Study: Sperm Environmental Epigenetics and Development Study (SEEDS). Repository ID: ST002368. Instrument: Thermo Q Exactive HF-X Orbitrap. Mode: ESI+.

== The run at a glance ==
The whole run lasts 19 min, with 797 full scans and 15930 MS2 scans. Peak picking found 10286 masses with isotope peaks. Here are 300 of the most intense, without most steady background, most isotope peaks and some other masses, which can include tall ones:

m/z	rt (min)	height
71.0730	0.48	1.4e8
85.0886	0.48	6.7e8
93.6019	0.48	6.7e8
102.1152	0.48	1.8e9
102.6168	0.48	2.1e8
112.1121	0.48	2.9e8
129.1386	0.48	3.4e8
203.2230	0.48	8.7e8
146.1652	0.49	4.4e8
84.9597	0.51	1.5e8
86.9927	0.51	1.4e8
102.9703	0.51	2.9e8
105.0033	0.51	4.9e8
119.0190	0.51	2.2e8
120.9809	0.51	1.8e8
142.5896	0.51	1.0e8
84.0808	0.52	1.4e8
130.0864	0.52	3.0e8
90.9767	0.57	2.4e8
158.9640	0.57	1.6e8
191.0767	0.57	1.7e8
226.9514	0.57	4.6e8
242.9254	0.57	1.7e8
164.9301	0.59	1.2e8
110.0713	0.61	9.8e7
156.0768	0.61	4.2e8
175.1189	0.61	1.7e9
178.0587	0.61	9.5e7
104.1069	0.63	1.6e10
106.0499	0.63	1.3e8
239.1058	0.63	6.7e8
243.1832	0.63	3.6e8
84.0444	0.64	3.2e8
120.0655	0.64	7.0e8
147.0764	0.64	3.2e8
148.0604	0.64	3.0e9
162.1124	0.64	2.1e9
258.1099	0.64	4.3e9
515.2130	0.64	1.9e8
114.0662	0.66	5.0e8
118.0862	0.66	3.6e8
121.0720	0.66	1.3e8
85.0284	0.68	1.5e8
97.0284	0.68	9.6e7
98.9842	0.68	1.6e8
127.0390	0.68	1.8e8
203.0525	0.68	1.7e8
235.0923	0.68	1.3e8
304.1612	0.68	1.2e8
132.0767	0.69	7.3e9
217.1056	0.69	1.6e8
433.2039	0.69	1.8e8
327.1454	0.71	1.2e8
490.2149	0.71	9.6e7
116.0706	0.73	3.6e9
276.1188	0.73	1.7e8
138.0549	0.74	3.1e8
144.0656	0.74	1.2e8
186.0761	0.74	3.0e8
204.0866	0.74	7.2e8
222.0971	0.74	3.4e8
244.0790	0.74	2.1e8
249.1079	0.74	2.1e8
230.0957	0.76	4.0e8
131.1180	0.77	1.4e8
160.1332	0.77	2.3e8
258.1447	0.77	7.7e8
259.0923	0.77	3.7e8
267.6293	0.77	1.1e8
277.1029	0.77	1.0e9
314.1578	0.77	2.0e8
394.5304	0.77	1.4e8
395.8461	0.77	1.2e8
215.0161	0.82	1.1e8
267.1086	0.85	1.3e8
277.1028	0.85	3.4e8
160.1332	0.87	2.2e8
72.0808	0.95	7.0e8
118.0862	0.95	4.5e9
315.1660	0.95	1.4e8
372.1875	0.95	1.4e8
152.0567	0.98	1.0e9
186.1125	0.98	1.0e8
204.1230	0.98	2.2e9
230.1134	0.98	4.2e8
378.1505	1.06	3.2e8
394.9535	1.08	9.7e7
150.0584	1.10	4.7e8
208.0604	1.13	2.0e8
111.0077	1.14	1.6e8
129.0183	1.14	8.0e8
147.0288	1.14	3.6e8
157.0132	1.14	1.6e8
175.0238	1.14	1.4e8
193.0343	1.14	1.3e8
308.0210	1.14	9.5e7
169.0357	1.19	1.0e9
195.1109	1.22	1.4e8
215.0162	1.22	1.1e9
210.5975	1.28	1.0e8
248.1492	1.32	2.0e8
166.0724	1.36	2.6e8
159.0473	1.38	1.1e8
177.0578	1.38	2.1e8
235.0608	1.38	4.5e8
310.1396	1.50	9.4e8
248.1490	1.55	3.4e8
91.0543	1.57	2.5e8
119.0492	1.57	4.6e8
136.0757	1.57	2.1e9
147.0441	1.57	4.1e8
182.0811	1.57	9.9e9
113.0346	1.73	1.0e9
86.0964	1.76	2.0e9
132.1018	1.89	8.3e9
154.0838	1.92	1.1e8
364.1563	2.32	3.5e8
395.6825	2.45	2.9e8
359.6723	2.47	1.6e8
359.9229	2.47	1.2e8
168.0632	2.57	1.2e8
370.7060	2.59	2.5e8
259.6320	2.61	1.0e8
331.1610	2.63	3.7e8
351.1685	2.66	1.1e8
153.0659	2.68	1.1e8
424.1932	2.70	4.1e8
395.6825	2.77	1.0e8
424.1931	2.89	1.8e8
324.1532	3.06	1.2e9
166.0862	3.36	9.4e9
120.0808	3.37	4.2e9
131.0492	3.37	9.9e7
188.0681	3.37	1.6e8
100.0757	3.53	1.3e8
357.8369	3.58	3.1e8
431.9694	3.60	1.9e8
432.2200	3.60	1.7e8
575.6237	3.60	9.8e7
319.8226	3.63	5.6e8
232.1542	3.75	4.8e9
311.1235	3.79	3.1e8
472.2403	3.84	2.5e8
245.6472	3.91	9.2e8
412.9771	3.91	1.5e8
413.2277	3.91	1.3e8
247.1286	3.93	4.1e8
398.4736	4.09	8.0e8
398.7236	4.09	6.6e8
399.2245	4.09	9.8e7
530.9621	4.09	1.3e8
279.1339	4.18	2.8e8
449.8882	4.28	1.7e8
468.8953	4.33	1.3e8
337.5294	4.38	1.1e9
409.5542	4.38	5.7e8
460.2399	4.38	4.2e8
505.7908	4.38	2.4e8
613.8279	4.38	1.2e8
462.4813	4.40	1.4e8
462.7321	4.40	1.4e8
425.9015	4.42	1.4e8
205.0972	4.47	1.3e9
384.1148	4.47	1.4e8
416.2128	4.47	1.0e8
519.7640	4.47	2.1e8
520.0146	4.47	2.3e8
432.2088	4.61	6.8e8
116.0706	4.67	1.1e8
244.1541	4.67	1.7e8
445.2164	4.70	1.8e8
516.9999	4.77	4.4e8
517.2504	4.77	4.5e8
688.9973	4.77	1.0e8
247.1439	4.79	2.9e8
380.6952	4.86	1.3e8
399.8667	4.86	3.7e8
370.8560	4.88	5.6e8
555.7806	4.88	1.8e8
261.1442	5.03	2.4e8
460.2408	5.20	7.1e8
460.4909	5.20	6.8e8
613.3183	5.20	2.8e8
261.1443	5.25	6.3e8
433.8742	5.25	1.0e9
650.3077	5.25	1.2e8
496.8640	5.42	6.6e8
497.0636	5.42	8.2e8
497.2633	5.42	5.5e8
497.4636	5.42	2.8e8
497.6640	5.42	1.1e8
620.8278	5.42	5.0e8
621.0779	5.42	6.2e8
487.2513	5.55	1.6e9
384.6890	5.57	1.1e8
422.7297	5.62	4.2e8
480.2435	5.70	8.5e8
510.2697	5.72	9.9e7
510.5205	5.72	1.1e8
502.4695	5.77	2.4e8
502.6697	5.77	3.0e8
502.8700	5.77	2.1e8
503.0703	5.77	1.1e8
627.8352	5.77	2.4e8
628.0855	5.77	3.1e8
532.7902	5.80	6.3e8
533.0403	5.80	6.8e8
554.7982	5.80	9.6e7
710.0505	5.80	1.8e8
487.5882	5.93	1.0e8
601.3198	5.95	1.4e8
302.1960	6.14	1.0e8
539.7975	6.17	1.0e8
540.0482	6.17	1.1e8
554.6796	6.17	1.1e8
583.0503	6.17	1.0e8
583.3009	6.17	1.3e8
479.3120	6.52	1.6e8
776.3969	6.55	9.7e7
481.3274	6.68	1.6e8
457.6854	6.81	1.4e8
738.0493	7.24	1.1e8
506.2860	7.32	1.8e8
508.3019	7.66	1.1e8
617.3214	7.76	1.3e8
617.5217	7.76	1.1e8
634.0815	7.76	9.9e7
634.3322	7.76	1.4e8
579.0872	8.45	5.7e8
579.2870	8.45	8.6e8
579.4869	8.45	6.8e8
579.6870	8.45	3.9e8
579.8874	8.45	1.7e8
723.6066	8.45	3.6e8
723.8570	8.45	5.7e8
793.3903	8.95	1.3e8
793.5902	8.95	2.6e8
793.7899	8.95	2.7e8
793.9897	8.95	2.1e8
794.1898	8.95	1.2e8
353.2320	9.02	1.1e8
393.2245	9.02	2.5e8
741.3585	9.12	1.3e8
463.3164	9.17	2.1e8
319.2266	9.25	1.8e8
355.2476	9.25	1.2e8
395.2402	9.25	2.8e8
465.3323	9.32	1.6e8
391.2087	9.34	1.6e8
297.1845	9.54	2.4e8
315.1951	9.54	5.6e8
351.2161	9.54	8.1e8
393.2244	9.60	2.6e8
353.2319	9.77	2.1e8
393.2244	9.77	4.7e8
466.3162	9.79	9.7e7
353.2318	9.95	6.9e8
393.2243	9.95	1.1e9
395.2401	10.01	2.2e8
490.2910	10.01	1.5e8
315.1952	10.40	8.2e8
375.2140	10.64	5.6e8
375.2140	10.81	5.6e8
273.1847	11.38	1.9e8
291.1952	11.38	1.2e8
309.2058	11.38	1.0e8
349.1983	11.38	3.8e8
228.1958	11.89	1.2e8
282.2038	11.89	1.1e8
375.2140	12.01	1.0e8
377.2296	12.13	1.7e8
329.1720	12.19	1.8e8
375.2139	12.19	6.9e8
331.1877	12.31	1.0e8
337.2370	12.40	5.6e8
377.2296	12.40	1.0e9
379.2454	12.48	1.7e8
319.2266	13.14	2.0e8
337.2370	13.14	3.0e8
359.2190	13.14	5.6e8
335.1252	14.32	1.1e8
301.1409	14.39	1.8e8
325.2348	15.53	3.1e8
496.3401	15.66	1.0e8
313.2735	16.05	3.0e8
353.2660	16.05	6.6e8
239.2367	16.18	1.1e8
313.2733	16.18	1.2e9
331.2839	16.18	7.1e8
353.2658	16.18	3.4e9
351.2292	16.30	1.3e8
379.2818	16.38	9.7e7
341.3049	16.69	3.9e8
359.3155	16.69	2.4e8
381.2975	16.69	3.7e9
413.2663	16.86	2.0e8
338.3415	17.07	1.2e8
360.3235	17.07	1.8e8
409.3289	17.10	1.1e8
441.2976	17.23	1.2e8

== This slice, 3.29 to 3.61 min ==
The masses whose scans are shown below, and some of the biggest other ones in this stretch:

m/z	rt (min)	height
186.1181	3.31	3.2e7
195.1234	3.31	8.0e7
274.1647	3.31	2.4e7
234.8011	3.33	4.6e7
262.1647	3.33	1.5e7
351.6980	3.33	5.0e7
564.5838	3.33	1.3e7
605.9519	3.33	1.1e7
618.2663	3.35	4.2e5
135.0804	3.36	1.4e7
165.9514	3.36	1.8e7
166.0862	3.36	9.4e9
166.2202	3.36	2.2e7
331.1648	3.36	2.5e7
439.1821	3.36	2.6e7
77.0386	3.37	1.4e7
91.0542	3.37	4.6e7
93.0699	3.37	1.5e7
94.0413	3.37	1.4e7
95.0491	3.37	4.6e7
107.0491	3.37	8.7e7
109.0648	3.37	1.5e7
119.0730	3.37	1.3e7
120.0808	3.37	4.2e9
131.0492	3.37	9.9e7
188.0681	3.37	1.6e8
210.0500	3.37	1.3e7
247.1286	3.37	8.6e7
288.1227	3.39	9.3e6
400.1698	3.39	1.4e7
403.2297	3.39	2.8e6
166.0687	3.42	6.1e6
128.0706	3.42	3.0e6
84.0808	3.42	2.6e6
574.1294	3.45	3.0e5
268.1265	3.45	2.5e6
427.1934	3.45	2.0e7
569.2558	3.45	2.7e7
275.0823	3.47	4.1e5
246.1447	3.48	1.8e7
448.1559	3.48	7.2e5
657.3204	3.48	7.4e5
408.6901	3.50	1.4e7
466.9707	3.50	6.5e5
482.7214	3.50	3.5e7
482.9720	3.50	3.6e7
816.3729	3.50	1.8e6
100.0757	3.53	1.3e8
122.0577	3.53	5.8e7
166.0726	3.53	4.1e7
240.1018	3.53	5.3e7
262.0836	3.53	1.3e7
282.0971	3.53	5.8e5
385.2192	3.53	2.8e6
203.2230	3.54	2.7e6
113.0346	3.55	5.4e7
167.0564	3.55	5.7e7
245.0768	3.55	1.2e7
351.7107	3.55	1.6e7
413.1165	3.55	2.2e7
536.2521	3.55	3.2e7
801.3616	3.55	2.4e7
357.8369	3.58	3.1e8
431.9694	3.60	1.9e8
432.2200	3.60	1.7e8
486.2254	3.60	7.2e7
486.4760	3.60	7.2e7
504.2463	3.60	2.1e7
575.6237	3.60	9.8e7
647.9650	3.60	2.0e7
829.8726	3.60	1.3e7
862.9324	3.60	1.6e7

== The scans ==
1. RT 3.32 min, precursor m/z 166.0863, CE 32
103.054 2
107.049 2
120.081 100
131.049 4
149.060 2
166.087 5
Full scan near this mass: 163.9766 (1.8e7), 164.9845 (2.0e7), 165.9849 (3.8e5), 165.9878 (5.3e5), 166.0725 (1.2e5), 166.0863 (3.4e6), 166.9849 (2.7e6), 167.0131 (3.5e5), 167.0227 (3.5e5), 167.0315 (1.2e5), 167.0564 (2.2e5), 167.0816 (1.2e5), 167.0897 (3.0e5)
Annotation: Level 2: Phenylalanine | C9H11NO2 | [M+H]+ | c1cccc(CC(N)C(=O)O)c1.
Peaks:
- m/z 166.087 precursor
- m/z 149.060 C9H9O2+ loss of NH3
- m/z 131.049 C9H7O+ loss of H2O + NH3
- m/z 120.081 C8H10N+ loss of CH2O2
- m/z 107.049 C7H7O+ loss of C2H5NO
- m/z 103.054 C8H7+ loss of CH5NO2

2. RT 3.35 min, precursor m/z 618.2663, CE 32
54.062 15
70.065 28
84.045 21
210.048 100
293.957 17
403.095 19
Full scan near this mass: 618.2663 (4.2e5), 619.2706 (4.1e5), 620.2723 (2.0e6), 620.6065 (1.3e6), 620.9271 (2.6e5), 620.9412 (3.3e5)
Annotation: By mass alone: 84.045 C4H6NO+, 70.065 C4H8N+.

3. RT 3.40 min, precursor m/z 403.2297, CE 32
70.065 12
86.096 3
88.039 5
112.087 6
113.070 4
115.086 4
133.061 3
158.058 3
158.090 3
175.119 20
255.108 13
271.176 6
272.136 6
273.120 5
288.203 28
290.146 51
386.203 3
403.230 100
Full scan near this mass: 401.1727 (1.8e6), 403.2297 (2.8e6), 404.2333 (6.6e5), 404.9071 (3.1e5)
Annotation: Tentatively Asp-Ile-Arg, CCC(C)C(NC(=O)C(N)CC(=O)O)C(=O)NC(CCCN=C(N)N)C(=O)O or a related isomer (C16H30N6O6, [M+H]+). Class: Polypeptides.
Peaks:
- m/z 403.230 precursor
- m/z 386.203 C16H28N5O6+ loss of NH3
- m/z 290.146 C10H20N5O5+ loss of C6H11NO
- m/z 288.203 C12H26N5O3+ loss of C4H5NO3
- m/z 273.120 C10H17N4O5+ loss of C6H14N2O
- m/z 272.136 C10H18N5O4+ loss of C6H13NO2
- m/z 255.108 C10H15N4O4+ loss of C6H16N2O2
- m/z 175.119 C6H15N4O2+
- m/z 133.061 C4H9N2O3+
- m/z 115.086 C5H11N2O+
- m/z 113.070 C5H9N2O+
- m/z 112.087 C5H10N3+
- m/z 88.039 C3H6NO2+
- m/z 86.096 C5H12N+
- m/z 70.065 C4H8N+

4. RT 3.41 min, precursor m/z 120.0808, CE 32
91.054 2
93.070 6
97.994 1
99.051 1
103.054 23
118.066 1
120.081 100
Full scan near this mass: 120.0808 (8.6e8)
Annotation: Ion formula C8H10N+; adduct and structure open. May be an in-source fragment.
Peaks:
- m/z 120.081 precursor
- m/z 103.054 C8H7+ loss of NH3
- m/z 93.070 C7H9+ loss of HCN
- m/z 91.054 C7H7+ loss of CH3N

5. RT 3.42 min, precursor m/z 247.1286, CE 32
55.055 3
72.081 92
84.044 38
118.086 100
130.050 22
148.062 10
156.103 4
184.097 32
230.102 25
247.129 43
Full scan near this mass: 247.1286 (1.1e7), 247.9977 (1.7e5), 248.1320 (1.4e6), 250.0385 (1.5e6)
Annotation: Ion formula C10H19N2O5+; adduct and structure open. Class: Carboxylic acids and derivatives.
Peaks:
- m/z 247.129 precursor
- m/z 230.102 C10H16NO5+ loss of NH3
- m/z 184.097 C9H14NO3+ loss of CH5NO2
- m/z 130.050 C5H8NO3+ loss of C5H11NO2
- m/z 118.086 C5H12NO2+ loss of C5H7NO3
- m/z 84.044 C4H6NO+ loss of C6H13NO4
- m/z 72.081 C4H10N+ loss of C6H9NO5

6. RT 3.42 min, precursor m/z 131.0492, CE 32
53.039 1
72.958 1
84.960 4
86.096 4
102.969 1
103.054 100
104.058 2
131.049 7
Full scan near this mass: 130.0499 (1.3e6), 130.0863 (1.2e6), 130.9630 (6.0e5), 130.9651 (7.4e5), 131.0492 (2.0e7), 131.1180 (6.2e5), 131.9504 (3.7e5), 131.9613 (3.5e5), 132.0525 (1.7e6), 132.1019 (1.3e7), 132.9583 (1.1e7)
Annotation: Ion formula C9H7O+; adduct and structure open.
Peaks:
- m/z 131.049 precursor
- m/z 103.054 C8H7+ loss of CO

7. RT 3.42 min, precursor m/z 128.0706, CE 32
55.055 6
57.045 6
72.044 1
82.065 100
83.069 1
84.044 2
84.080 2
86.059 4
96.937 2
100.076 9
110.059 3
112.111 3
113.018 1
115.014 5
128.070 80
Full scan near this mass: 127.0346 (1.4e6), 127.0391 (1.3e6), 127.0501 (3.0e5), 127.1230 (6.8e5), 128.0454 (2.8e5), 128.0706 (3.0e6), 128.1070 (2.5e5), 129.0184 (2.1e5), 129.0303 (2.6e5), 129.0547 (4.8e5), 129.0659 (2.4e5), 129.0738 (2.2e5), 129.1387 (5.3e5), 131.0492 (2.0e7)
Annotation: Ion formula C6H10NO2+; adduct and structure open. Class: Carboxylic acids and derivatives.
Peaks:
- m/z 128.070 precursor
- m/z 100.076 C5H10NO+ loss of CO
- m/z 82.065 C5H8N+ loss of CH2O2
- m/z 55.055 C4H7+ loss of C2H3NO2
Structure candidates, most likely first:
- 2,3,4,5-tetrahydropyridine-2-carboxylic acid, O=C(O)C1CCCC=N1 as [M+H]+ 12%
- O=C(O)C1CCC(O)CN1 as [M+H-H2O]+ 6%
- Allysine, NC(CCCC=O)C(=O)O as [M+H-H2O]+ 4%
- not listed 78%

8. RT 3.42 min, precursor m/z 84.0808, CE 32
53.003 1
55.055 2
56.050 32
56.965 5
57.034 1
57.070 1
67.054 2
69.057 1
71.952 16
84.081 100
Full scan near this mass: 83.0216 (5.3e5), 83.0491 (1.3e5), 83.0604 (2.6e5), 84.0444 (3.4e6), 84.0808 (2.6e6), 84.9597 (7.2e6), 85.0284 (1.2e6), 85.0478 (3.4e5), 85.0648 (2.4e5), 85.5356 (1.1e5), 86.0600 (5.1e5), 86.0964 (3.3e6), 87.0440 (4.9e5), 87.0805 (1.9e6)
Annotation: Ion formula C5H10N+; adduct and structure open. May be an in-source fragment.
Peaks:
- m/z 84.081 precursor
- m/z 67.054 C5H7+ loss of NH3
- m/z 56.050 C3H6N+ loss of C2H4
- m/z 55.055 C4H7+ loss of CH3N

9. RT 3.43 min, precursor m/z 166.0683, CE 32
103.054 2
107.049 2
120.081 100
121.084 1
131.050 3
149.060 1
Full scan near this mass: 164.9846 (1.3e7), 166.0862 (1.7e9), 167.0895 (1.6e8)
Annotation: Ion formula C9H12NS+; adduct and structure open.
Peaks:
- m/z 120.081 C8H10N+ loss of CH2S

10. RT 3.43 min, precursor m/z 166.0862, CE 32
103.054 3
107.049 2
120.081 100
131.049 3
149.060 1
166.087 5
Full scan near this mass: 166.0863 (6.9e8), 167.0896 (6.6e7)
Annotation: Neutral formula C9H11NO2 ([M+H]+); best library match Phenylalanine, SMILES NC(Cc1ccccc1)C(=O)O. (Organic acids and derivatives / Carboxylic acids and derivatives).
Peaks:
- m/z 166.087 precursor
- m/z 149.060 C9H9O2+ loss of NH3
- m/z 131.049 C9H7O+ loss of H2O + NH3
- m/z 120.081 C8H10N+ loss of CH2O2
- m/z 107.049 C7H7O+ loss of C2H5NO
- m/z 103.054 C8H7+ loss of CH5NO2

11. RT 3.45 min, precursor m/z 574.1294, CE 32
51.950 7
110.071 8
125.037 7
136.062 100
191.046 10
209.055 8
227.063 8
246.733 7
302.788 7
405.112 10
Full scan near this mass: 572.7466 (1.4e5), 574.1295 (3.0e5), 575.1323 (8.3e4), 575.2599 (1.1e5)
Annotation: Likely formula C19H24N7O12P ([M+H]+, ion C19H25N7O12P+).
Peaks:
- m/z 191.046 C7H12O4P+
- m/z 136.062 C5H6N5+
- m/z 125.037 C3H10O3P+
- m/z 110.071 C5H8N3+
Structure candidates for C19H24N7O12P [M+H]+, most likely first:
- Nc1ncnc2c1ncn2C1OC(CO)C(OP(=O)(O)OCC2OC(n3ccc(=O)[nH]c3=O)C(O)C2O)C1O 46%
- Uridylyladenosine, Nc1ncnc2c1ncn2C1OC(COP(=O)(O)OC2C(CO)OC(n3ccc(=O)[nH]c3=O)C2O)C(O)C1O 7%
- Nc1ncnc2c1ncn2C1OC(COP(=O)(O)OC2C(O)C(CO)OC2n2ccc(O)nc2=O)C(O)C1O 4%
- Nc1ncnc2c1ncn2C1OC(CC2(CO)OC(n3ccc(=O)[nH]c3=O)C(O)C2OP(=O)(O)O)C(O)C1O 3%
- not listed 40%

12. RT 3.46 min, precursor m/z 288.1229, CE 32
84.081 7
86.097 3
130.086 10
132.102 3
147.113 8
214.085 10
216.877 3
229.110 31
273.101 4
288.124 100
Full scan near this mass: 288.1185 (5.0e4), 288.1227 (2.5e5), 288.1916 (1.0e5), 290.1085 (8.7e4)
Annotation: Ion formula C16H18NO4+; adduct and structure open.
Peaks:
- m/z 288.124 precursor
- m/z 273.101 C15H15NO4+•
- m/z 229.110 C14H15NO2+•
- m/z 130.086 C6H12NO2+ loss of C10H6O2
- m/z 86.097 C5H12N+
- m/z 84.081 C5H10N+

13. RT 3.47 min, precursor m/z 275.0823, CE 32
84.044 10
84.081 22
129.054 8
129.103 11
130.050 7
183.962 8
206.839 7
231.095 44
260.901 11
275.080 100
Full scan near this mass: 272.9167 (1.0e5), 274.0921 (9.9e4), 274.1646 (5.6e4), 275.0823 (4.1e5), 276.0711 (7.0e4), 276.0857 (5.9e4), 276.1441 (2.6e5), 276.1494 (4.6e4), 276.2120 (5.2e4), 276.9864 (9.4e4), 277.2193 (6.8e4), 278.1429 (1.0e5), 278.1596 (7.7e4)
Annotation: By mass alone: 130.050 C5H8NO3+, 84.081 C5H10N+, 84.044 C4H6NO+.

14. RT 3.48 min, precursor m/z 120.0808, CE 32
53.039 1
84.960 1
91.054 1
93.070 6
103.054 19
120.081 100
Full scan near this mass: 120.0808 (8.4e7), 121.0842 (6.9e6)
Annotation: Elutes with scan 10, which has this ion among its fragments, so it may be a piece formed before the scan. From this scan alone: Ion formula C8H10N+; adduct and structure open. May be an in-source fragment.
Peaks:
- m/z 120.081 precursor
- m/z 103.054 C8H7+ loss of NH3
- m/z 93.070 C7H9+ loss of HCN
- m/z 91.054 C7H7+ loss of CH3N

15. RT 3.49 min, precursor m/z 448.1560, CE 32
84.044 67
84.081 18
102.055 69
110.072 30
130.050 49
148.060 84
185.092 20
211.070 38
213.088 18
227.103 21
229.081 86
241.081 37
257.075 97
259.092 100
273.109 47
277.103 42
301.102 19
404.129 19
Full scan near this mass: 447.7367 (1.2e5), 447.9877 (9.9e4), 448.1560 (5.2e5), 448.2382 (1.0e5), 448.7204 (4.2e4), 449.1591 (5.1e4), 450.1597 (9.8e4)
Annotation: Likely formula C17H25N3O11 ([M+H]+, ion C17H26N3O11+).
Peaks:
- m/z 404.129 C15H22N3O10+ loss of C2H4O
- m/z 301.102 C12H17N2O7+ loss of C5H9NO4
- m/z 277.103 C10H17N2O7+ loss of C7H9NO4
- m/z 273.109 C11H17N2O6+ loss of C6H9NO5
- m/z 259.092 C10H15N2O6+ loss of C7H11NO5
- m/z 241.081 C10H13N2O5+
- m/z 229.081 C9H13N2O5+
- m/z 227.103 C10H15N2O4+
- m/z 185.092 C8H13N2O3+
- m/z 148.060 C5H10NO4+
- m/z 130.050 C5H8NO3+
- m/z 110.072 C5H8N3+
- m/z 102.055 C4H8NO2+
- m/z 84.081 C5H10N+
- m/z 84.044 C4H6NO+

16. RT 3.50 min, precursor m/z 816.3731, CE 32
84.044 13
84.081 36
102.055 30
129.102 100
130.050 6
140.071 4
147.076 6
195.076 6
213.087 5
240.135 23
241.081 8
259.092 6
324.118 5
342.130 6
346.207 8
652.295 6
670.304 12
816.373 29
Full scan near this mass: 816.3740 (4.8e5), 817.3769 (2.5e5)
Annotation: Best ion formula, uncertain: C33H54N9O15+.
Peaks:
- m/z 816.373 precursor
- m/z 670.304 C28H44N7O12+ loss of C5H10N2O3
- m/z 342.130 C14H20N3O7+
- m/z 259.092 C10H15N2O6+
- m/z 240.135 C11H18N3O3+
- m/z 213.087 C9H13N2O4+
- m/z 195.076 C9H11N2O3+
- m/z 147.076 C5H11N2O3+
- m/z 130.050 C5H8NO3+
- m/z 129.102 C6H13N2O+
- m/z 102.055 C4H8NO2+
- m/z 84.081 C5H10N+
- m/z 84.044 C4H6NO+

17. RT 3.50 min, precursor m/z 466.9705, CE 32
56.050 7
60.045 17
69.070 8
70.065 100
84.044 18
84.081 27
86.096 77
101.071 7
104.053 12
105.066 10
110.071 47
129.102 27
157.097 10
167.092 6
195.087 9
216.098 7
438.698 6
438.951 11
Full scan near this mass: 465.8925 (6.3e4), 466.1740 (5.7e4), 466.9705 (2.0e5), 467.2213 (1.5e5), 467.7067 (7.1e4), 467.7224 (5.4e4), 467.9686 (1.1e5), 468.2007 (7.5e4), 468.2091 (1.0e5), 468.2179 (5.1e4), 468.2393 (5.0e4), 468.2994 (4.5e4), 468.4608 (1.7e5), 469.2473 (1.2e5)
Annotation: By mass alone: 157.097 C7H13N2O2+, 129.102 C6H13N2O+, 110.071 C5H8N3+, 105.066 C3H9N2O2+, 101.071 C4H9N2O+, 86.096 C5H12N+, 84.081 C5H10N+, 84.044 C4H6NO+, 70.065 C4H8N+, 69.070 C5H9+, 60.045 C2H6NO+, 56.050 C3H6N+. The spectrum may be mixed.

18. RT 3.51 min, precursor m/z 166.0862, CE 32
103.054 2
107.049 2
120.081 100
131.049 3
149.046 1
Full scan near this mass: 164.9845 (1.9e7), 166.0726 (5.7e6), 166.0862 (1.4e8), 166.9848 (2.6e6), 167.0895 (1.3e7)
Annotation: Ion formula C9H12NO2+; adduct and structure open. Class: Carboxylic acids and derivatives. May be an in-source fragment.
Peaks:
- m/z 120.081 C8H10N+ loss of CH2O2

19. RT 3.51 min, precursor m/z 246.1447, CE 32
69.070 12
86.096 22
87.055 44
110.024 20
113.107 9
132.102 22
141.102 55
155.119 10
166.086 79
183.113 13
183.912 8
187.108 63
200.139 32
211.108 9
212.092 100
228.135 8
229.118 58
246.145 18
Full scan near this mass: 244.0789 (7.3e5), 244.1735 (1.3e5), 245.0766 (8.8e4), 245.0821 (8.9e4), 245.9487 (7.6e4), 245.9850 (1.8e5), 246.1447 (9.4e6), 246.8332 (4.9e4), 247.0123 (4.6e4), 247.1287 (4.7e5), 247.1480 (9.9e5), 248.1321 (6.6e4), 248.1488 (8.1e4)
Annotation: Likely formula C10H19N3O4 ([M+H]+, ion C10H20N3O4+). Class: Carboxylic acids and derivatives.
Peaks:
- m/z 246.145 precursor
- m/z 229.118 C10H17N2O4+ loss of NH3
- m/z 228.135 C10H18N3O3+ loss of H2O
- m/z 211.108 C10H15N2O3+ loss of H2O + NH3
- m/z 200.139 C9H18N3O2+ loss of CH2O2
- m/z 187.108 C8H15N2O3+ loss of C2H5NO
- m/z 183.113 C9H15N2O2+ loss of CH5NO2
- m/z 166.086 C9H12NO2+
- m/z 155.119 C8H15N2O+ loss of C2H5NO3
- m/z 141.102 C7H13N2O+ loss of C3H7NO3
- m/z 132.102 C6H14NO2+ loss of C4H6N2O2
- m/z 113.107 C6H13N2+ loss of C4H7NO4
- m/z 110.024 C5H4NO2+
- m/z 87.055 C3H7N2O+ loss of C7H13NO3
- m/z 86.096 C5H12N+ loss of C5H8N2O4
- m/z 69.070 C5H9+ loss of C5H11N3O4
Structure candidates for C10H19N3O4 [M+H]+, most likely first:
- Asparaginyl-Isoleucine, CCC(C)C(NC(=O)C(N)CC(N)=O)C(=O)O 18%
- Asn-Leu, CC(C)CC(NC(=O)C(N)CC(N)=O)C(=O)O 4%
- not listed 78%

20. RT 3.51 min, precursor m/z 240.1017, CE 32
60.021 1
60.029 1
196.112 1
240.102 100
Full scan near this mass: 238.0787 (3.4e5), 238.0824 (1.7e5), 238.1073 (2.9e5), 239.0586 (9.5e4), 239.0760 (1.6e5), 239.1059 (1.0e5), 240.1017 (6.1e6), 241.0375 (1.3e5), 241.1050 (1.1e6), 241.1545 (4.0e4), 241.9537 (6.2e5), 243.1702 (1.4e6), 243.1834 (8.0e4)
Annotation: Best ion formula, uncertain: C15H14NO2+.
Peaks:
- m/z 240.102 precursor
- m/z 196.112 C14H14N+ loss of CO2

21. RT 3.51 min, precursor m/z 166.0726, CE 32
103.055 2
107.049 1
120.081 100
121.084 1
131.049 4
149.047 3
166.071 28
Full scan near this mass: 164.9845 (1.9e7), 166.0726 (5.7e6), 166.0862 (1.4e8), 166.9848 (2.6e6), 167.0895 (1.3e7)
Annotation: Best ion formula, uncertain: C6H8N5O+. Some main peaks are unassigned, so the spectrum may be mixed. The spectrum may be mixed.

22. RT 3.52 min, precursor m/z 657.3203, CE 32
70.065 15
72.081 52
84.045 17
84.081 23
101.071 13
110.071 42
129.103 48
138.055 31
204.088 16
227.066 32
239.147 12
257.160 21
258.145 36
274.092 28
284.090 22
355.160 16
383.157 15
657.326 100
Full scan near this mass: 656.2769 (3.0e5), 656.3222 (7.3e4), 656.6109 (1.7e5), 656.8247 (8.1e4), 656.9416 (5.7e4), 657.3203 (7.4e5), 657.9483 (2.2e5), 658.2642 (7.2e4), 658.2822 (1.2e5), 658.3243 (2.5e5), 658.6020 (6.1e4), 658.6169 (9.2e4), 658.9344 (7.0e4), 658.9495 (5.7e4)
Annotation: By mass alone: 129.103 C6H13N2O+, 110.071 C5H8N3+, 101.071 C4H9N2O+, 84.081 C5H10N+, 84.045 C4H6NO+, 72.081 C4H10N+, 70.065 C4H8N+.

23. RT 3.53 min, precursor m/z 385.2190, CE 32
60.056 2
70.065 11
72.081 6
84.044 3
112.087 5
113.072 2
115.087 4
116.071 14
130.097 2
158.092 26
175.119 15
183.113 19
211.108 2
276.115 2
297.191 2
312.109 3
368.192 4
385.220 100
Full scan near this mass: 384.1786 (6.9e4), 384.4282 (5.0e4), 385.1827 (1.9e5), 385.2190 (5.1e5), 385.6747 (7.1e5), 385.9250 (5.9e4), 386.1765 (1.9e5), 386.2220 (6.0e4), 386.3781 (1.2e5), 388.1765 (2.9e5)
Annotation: Likely formula C16H28N6O5 ([M+H]+, ion C16H29N6O5+). Class: Polypeptides. The spectrum may be mixed.
Peaks:
- m/z 385.220 precursor
- m/z 368.192 C16H26N5O5+ loss of NH3
- m/z 211.108 C10H15N2O3+ loss of C6H14N4O2
- m/z 183.113 C9H15N2O2+
- m/z 175.119 C6H15N4O2+
- m/z 158.092 C6H12N3O2+
- m/z 130.097 C5H12N3O+
- m/z 116.071 C5H10NO2+
- m/z 115.087 C5H11N2O+
- m/z 113.072 C5H9N2O+
- m/z 112.087 C5H10N3+
- m/z 84.044 C4H6NO+
- m/z 72.081 C4H10N+
- m/z 70.065 C4H8N+
Structure candidates, most likely first:
- PyroGlu-Val-Arg, CC(C)C(NC(=O)C1CCC(=O)N1)C(=O)NC(CCCN=C(N)N)C(=O)O as [M+H]+ 44%
- glutamylvalylarginine, CC(C)C(NC(=O)C(N)CCC(=O)O)C(=O)NC(CCCN=C(N)N)C(=O)O as [M+H-H2O]+ 13%
- not listed 43%

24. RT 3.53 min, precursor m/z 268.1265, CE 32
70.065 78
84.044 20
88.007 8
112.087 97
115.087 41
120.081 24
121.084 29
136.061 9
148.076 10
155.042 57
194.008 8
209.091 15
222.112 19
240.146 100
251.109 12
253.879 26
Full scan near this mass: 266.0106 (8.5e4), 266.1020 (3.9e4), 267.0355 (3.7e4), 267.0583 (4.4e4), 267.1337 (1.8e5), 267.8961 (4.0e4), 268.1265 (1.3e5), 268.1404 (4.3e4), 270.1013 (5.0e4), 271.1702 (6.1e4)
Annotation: Appears at about the same time as scan 19, and together they fit one molecule, C10H19N3O4, as [M+H]+ there and [M+Na]+ here. From this scan alone: By mass alone: 115.087 C5H11N2O+, 112.087 C5H10N3+, 84.044 C4H6NO+, 70.065 C4H8N+.

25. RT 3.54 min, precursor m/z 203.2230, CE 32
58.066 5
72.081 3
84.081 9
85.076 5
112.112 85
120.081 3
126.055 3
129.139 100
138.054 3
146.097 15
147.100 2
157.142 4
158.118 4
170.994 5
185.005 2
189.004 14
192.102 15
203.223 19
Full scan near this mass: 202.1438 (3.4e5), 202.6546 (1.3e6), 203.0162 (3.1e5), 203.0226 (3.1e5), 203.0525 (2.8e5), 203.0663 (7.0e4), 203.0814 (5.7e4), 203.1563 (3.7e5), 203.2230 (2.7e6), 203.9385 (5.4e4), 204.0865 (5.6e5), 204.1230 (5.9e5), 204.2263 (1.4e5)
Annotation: Best ion formula, uncertain: C10H27N4+. This spectrum alone may not be enough to confirm it. Some main peaks are unassigned, so the spectrum may be mixed. The spectrum may be mixed.

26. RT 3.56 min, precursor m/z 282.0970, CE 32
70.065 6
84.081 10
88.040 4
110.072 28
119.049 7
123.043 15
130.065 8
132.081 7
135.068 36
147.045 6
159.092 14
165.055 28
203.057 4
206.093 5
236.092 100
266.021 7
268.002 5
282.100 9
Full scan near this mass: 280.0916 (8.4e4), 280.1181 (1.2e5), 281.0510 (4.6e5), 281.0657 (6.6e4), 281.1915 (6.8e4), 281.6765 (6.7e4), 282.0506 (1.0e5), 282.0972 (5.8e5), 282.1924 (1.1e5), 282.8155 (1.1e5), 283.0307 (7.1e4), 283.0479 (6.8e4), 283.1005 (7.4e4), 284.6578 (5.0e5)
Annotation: Best ion formula, uncertain: C13H16NO6+. Class: Carboxylic acids and derivatives.
Peaks:
- m/z 282.100 precursor
- m/z 236.092 C12H14NO4+ loss of CH2O2
- m/z 165.055 C9H9O3+ loss of C4H7NO3
- m/z 147.045 C9H7O2+ loss of C4H9NO4
- m/z 135.068 C8H9NO+•
- m/z 132.081 C9H10N+ loss of C4H6O6
- m/z 130.065 C9H8N+ loss of C4H8O6
- m/z 123.043 C7H7O2+ loss of C6H9NO4
- m/z 119.049 C8H7O+ loss of C5H9NO5
- m/z 88.040 C3H6NO2+ loss of C10H10O4
- m/z 84.081 C5H10N+ loss of C8H6O6
- m/z 70.065 C4H8N+

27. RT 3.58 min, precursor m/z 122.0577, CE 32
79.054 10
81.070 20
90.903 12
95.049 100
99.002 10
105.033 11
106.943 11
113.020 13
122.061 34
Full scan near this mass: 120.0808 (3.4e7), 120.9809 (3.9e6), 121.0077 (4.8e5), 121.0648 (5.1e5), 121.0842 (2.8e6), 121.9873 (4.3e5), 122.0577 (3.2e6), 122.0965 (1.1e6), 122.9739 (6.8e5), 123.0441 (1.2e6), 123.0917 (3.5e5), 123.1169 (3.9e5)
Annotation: Best ion formula, uncertain: C7H8NO+.
Peaks:
- m/z 122.061 precursor
- m/z 105.033 C7H5O+ loss of NH3
- m/z 95.049 C6H7O+ loss of HCN
- m/z 79.054 C6H7+ loss of HNCO

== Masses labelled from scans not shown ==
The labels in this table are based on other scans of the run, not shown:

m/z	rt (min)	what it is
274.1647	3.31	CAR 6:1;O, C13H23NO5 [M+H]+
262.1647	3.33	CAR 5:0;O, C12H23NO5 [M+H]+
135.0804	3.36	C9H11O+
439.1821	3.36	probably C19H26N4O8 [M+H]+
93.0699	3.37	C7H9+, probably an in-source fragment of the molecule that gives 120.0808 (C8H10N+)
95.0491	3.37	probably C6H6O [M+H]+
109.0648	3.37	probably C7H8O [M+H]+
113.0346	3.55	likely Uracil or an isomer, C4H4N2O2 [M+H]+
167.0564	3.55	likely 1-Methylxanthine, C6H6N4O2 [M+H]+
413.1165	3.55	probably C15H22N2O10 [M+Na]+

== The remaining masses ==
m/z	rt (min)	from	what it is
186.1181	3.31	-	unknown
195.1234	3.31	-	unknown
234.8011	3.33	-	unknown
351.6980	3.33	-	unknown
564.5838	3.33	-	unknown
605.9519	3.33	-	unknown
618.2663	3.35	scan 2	unknown
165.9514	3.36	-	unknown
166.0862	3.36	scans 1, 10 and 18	putatively Phenylalanine, C9H11NO2 [M+H]+
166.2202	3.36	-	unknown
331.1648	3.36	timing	probably [2M+H]+ of the molecule that gives 166.0862 (putatively Phenylalanine)
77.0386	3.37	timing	probably [M+H-H2O]+ of the molecule that gives 95.0491 (C6H6O)
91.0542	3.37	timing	probably [M+H-H2O]+ of the molecule that gives 109.0648 (C7H8O)
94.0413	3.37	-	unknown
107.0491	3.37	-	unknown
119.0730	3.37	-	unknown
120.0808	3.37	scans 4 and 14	C8H10N+
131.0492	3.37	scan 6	C9H7O+
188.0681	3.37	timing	probably [M+Na]+ of the molecule that gives 166.0862 (putatively Phenylalanine)
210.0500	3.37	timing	probably [M+2Na-H]+ of the molecule that gives 166.0862 (putatively Phenylalanine)
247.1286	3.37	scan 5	C10H19N2O5+
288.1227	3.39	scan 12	C16H18NO4+
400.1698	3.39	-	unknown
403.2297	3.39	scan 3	tentatively Asp-Ile-Arg or an isomer, C16H30N6O6 [M+H]+
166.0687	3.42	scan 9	C9H12NS+
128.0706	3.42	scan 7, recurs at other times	C6H10NO2+ (perhaps background, or a peak's tail)
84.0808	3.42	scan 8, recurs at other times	C5H10N+ (perhaps background, or a peak's tail)
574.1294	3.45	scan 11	probably C19H24N7O12P [M+H]+
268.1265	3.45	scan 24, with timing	probably [M+Na]+ of the molecule that gives 246.1447 (C10H19N3O4)
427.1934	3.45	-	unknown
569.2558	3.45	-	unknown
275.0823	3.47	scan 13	unknown
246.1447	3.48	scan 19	probably C10H19N3O4 [M+H]+
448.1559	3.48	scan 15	probably C17H25N3O11 [M+H]+
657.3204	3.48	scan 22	unknown
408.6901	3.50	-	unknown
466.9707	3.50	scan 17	unknown
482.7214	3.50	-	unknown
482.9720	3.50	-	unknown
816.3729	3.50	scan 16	tentatively C33H54N9O15+
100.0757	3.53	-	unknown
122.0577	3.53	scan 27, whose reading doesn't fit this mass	unknown
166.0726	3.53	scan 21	tentatively C6H8N5O+ (the spectrum may be mixed)
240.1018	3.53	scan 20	tentatively C15H14NO2+
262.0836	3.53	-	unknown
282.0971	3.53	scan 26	tentatively C13H16NO6+
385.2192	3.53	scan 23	probably C16H28N6O5 [M+H]+ (the spectrum may be mixed)
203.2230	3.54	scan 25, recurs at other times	tentatively C10H27N4+ (the spectrum may be mixed) (perhaps background, or a peak's tail)
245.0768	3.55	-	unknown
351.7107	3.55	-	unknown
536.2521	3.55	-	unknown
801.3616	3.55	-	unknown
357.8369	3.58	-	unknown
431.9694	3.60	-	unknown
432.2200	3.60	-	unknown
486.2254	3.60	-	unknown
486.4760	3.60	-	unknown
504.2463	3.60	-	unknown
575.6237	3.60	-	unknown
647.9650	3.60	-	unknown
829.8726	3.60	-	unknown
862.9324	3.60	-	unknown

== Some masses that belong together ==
- At 3.36 min, 4 masses probably come from one molecule, putatively Phenylalanine (C9H11NO2): 166.0862 [M+H]+, 188.0681 [M+Na]+, 210.0500 [M+2Na-H]+ and 331.1648 [2M+H]+.
- At 3.37 min, 2 masses probably come from one molecule, C6H6O: 95.0491 [M+H]+ and 77.0386 [M+H-H2O]+.
- At 3.37 min, 2 masses probably come from one molecule, C7H8O: 109.0648 [M+H]+ and 91.0542 [M+H-H2O]+.
- At 3.48 min, 2 masses probably come from one molecule, C10H19N3O4: 246.1447 [M+H]+ and 268.1265 [M+Na]+.